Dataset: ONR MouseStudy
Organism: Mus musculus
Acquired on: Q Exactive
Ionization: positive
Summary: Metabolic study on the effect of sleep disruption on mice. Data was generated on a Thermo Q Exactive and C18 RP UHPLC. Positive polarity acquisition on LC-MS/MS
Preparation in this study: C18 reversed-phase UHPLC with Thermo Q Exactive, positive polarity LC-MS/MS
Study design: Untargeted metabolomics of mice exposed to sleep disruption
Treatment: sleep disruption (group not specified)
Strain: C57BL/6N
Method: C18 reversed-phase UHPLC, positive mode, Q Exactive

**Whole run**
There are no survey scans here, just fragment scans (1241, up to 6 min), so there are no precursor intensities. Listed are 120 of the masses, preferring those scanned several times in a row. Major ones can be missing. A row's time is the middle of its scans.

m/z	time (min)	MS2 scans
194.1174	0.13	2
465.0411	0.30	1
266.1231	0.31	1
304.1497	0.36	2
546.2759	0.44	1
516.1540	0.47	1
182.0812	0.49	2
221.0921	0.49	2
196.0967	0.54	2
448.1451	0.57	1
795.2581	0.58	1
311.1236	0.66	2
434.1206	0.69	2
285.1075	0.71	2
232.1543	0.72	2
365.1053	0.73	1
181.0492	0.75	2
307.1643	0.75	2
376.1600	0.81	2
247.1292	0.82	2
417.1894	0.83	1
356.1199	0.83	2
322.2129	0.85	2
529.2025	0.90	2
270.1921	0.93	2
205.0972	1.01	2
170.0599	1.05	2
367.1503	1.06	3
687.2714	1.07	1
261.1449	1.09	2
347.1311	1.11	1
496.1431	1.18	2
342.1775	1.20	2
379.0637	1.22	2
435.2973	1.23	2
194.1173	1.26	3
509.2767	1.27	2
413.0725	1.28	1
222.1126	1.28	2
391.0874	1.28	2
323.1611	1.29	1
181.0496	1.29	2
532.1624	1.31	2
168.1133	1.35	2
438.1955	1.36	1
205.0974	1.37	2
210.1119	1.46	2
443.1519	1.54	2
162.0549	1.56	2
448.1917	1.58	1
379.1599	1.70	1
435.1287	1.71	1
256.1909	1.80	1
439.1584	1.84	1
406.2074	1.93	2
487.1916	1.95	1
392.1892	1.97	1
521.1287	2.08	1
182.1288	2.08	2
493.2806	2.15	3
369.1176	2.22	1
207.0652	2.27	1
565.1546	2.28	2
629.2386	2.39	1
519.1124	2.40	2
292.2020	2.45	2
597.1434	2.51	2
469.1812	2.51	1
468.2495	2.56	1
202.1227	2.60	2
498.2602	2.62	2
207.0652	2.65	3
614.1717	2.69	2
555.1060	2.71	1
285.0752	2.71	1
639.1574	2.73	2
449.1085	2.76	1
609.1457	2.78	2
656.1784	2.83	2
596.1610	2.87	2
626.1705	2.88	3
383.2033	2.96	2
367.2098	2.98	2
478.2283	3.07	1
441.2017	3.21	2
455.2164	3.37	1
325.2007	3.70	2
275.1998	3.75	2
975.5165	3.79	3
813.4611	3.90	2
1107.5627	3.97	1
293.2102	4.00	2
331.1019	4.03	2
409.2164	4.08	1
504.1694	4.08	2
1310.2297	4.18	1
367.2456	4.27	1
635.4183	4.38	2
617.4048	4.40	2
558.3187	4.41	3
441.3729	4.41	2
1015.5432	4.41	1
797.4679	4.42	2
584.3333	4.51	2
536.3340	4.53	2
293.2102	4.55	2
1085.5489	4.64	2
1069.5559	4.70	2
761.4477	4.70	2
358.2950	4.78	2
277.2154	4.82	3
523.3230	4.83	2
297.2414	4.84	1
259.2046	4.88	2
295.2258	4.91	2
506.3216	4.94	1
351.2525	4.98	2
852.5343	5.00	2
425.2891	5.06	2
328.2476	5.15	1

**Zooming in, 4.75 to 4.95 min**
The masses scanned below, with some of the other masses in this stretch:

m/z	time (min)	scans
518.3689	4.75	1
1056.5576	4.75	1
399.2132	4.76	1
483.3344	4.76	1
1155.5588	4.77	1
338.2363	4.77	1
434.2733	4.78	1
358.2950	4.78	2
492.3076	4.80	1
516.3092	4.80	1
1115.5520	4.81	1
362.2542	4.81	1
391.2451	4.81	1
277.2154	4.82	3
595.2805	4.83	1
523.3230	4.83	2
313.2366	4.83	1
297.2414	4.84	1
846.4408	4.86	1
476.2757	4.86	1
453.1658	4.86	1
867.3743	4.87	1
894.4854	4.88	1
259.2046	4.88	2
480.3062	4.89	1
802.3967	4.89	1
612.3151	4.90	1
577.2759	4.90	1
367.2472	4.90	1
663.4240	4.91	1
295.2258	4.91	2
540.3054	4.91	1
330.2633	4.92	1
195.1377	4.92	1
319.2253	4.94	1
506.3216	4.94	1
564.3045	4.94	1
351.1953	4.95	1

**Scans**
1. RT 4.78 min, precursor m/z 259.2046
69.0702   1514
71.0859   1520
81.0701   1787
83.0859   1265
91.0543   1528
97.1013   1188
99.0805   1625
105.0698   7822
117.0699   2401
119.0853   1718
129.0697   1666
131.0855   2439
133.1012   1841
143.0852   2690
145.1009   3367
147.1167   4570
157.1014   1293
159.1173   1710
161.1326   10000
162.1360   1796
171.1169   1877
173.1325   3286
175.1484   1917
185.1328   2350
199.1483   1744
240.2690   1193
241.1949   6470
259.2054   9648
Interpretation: Fragments: 161.1326 C12H17+, 105.0698 C8H9+. Ion formula C18H27O+; adduct and structure open. Likely class: Fatty Acyls.

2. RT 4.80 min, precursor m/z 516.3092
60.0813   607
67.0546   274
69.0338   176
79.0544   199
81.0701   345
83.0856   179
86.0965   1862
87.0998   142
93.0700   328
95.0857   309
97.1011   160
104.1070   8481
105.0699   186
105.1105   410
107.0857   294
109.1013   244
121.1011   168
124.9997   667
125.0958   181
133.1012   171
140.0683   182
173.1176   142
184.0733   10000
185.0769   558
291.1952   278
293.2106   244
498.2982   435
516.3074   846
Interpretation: Assigned product ions: 184.0733 C5H15NO4P+, 104.1070 C5H14NO+, 86.0965 C5H12N+. LPC 18:4, C26H46NO7P, [M+H]+; lysophosphatidylcholine by its class-specific fragments.

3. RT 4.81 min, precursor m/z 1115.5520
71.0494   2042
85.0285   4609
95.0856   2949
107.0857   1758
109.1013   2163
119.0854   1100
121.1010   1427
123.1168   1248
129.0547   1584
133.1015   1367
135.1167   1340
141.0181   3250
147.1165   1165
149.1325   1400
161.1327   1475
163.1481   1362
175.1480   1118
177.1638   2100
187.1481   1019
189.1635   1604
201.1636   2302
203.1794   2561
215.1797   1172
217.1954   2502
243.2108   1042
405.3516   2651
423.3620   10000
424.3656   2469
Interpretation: Fragments with one fitting formula: 109.1013 C8H13+, 107.0857 C8H11+, 95.0856 C7H11+, 85.0285 C4H5O2+, 71.0494 C4H7O+. Formula: undetermined. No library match.

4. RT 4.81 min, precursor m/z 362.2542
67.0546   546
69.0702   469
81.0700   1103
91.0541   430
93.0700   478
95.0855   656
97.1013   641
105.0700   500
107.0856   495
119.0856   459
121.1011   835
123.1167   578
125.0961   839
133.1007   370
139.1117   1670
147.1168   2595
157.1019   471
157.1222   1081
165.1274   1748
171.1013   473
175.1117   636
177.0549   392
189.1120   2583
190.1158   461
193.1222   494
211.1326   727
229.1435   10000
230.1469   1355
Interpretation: Assigned product ions: 229.1435 C12H21O4+, 189.1120 C9H17O4+, 147.1168 C11H15+. Likely formula C18H32O6 ([M+NH4]+, ion C18H36NO6+).

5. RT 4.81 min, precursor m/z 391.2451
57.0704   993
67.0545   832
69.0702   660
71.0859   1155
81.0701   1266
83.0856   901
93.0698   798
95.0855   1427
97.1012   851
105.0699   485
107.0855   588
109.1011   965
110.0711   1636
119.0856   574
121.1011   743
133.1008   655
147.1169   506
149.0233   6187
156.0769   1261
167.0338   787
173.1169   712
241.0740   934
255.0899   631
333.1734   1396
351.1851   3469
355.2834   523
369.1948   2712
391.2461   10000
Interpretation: Fragments with one fitting formula: 109.1011 C8H13+, 95.0855 C7H11+, 81.0701 C6H9+, 71.0859 C5H11+, 57.0704 C4H9+. Formula: undetermined. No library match.

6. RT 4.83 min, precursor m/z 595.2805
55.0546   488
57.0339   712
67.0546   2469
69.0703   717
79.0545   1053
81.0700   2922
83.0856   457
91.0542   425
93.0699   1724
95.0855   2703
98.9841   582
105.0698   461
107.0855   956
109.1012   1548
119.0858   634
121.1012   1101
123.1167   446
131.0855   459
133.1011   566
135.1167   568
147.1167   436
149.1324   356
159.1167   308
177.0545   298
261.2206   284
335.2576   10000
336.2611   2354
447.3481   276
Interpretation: Fragments with one fitting formula: 109.1012 C8H13+, 95.0855 C7H11+, 93.0699 C7H9+, 81.0700 C6H9+, 67.0546 C5H7+. Formula: undetermined. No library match.

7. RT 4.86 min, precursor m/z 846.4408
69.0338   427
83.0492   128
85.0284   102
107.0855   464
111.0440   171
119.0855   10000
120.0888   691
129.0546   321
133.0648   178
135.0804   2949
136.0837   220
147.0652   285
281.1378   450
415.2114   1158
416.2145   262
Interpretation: Best ion formula, uncertain: C48H64NO12+. Another ion of the same compound would help confirm this.

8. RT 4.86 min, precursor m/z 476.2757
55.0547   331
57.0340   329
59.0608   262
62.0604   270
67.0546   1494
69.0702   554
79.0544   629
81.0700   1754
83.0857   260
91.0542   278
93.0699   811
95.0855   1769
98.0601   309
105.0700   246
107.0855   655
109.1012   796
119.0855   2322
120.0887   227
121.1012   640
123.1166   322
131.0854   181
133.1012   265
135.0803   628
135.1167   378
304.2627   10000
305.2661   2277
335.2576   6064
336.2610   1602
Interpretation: Peaks explained: 335.2576 C21H35O3+, 304.2627 C20H34NO+, 119.0855 C9H11+. [M+H]+ of LPE 18:3, C23H42NO7P (rule-based lipid annotation).

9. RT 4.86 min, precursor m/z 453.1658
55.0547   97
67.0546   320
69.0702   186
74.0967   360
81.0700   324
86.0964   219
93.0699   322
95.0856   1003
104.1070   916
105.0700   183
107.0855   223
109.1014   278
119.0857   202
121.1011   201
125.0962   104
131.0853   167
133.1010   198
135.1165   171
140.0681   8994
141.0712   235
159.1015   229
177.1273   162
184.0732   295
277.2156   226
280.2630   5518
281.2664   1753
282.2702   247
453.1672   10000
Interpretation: Fragments with one fitting formula: 104.1070 C5H14NO+, 95.0856 C7H11+. Formula: undetermined. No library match.

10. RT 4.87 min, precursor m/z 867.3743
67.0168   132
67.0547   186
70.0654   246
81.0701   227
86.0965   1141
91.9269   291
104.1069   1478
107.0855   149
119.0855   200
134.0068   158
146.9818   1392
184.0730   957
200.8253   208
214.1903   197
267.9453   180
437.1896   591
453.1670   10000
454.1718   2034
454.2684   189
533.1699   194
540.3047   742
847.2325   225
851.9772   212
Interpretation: Fragments with one fitting formula: 104.1069 C5H14NO+, 86.0965 C5H12N+. Formula: undetermined. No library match.

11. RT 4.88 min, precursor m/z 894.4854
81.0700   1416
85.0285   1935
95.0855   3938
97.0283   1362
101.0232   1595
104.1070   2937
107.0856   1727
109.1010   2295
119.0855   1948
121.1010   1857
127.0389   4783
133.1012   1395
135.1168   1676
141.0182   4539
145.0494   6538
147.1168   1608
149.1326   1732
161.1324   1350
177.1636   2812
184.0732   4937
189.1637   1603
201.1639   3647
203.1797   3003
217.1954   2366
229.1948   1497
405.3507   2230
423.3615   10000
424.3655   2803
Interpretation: Fragments with one fitting formula: 119.0855 C9H11+, 109.1010 C8H13+, 104.1070 C5H14NO+, 95.0855 C7H11+, 85.0285 C4H5O2+. Commonly read as 104.1070 (choline), though other structures fit. Formula: undetermined. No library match.

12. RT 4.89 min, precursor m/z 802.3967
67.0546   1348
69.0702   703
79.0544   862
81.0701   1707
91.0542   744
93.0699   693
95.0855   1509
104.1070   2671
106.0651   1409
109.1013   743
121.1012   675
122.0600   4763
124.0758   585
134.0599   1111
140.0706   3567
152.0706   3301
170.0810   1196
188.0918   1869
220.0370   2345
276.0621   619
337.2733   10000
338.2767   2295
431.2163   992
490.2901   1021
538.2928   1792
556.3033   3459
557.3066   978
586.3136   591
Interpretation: Fragments with one fitting formula: 106.0651 C7H8N+, 104.1070 C5H14NO+, 95.0855 C7H11+, 81.0701 C6H9+, 67.0546 C5H7+. Commonly read as 104.1070 (choline), though other structures fit. Formula: undetermined. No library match.

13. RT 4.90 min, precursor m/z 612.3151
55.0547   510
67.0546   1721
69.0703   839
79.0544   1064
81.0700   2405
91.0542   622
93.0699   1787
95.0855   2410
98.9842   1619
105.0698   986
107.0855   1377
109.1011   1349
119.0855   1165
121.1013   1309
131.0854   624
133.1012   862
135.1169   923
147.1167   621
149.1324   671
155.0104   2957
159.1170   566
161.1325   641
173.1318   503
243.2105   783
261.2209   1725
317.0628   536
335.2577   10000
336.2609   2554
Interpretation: Fragments with one fitting formula: 107.0855 C8H11+, 95.0855 C7H11+, 93.0699 C7H9+, 81.0700 C6H9+, 67.0546 C5H7+. Formula candidates: C27H51NO12P+, score 0.29. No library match.

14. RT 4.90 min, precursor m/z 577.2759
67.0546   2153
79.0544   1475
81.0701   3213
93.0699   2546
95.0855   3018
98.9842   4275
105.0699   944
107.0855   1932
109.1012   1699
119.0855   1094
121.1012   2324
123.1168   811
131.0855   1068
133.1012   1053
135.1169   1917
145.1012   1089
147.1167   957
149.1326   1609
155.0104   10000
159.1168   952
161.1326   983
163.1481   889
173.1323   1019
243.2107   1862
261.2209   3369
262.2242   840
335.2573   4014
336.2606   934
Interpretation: Assigned product ions: 335.2573 C21H35O3+, 155.0104 C3H8O5P+, 98.9842 H4O4P+. Best ion formula, uncertain: C27H46O11P+.

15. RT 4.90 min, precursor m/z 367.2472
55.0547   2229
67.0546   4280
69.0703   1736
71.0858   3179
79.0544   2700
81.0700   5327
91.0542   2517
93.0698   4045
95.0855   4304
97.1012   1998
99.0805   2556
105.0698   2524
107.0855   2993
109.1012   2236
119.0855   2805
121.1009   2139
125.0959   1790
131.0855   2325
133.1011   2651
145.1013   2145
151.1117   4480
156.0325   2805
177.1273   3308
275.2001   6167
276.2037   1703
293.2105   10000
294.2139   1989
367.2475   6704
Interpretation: Fragments: 293.2105 C18H29O3+, 275.2001 C18H27O2+, 81.0700 C6H9+. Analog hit: FA 18:2;O3 | [M+H-H2O]+ | delta +56.0262 | +C3H4O. That gives C21H35O5+. Treat the relationship as a lead only.

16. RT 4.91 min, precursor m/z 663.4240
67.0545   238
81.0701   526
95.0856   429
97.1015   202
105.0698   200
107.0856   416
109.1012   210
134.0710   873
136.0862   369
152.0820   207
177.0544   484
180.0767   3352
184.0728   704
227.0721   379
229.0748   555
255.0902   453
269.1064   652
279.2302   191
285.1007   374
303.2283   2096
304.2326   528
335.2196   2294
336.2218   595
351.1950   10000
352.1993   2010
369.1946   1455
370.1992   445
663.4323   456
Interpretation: Fragments with one fitting formula: 134.0710 C7H8N3+, 81.0701 C6H9+. Formula: undetermined. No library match.

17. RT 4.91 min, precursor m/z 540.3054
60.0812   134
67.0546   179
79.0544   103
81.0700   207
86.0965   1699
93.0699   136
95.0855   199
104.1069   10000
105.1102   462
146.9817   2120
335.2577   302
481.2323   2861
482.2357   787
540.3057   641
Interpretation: Assigned ions: 481.2323 C23H39NaO7P+, 104.1069 C5H14NO+. Ion formula C26H48NNaO7P+; adduct and structure open. Likely class: Glycerophospholipids.

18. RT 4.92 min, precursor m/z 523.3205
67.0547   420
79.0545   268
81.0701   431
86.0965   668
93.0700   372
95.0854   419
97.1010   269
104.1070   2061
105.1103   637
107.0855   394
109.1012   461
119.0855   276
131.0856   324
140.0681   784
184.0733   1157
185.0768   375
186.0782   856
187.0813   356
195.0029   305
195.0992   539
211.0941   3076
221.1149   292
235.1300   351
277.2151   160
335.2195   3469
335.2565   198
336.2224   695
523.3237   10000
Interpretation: Fragments with one fitting formula: 109.1012 C8H13+, 104.1070 C5H14NO+, 86.0965 C5H12N+, 81.0701 C6H9+, 67.0547 C5H7+. Commonly read as 104.1070 (choline), though other structures fit. Formula: undetermined. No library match.

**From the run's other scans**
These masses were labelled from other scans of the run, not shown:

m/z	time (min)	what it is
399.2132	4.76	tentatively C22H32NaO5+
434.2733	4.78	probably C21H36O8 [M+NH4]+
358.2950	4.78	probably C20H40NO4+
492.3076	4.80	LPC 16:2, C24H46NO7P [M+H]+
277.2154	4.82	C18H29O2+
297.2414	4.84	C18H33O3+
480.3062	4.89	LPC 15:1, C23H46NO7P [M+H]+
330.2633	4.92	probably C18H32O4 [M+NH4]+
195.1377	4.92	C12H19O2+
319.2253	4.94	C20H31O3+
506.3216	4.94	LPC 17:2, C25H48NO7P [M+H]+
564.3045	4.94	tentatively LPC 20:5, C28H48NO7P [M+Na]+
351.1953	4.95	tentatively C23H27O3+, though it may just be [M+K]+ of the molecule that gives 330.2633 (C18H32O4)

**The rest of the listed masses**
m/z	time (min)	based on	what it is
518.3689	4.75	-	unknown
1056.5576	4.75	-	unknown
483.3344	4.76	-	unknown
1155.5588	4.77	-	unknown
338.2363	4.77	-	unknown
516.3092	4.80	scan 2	LPC 18:4, C26H46NO7P [M+H]+
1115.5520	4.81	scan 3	unknown
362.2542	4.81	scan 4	probably C18H32O6 [M+NH4]+
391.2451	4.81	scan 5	unknown
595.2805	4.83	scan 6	unknown
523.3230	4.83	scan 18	unknown
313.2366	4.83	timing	probably [M+H]+ of the molecule that gives 330.2633 (C18H32O4)
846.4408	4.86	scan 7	tentatively C48H64NO12+
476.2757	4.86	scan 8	LPE 18:3, C23H42NO7P [M+H]+
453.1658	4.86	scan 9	unknown
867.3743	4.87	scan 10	unknown
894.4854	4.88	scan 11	unknown
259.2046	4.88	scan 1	C18H27O+
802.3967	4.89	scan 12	unknown
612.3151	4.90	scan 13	unknown
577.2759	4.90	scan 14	tentatively C27H46O11P+
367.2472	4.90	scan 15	C21H35O5+
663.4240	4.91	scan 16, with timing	probably [2M+K]+ of the molecule that gives 330.2633 (C18H32O4)
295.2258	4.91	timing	probably [M+H-H2O]+ of the molecule that gives 330.2633 (C18H32O4)
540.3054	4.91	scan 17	C26H48NNaO7P+

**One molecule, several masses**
- At 4.92 min, 4 masses probably come from one molecule, C18H32O4: 330.2633 [M+NH4]+, 313.2366 [M+H]+, 295.2258 [M+H-H2O]+ and 663.4240 [2M+K]+.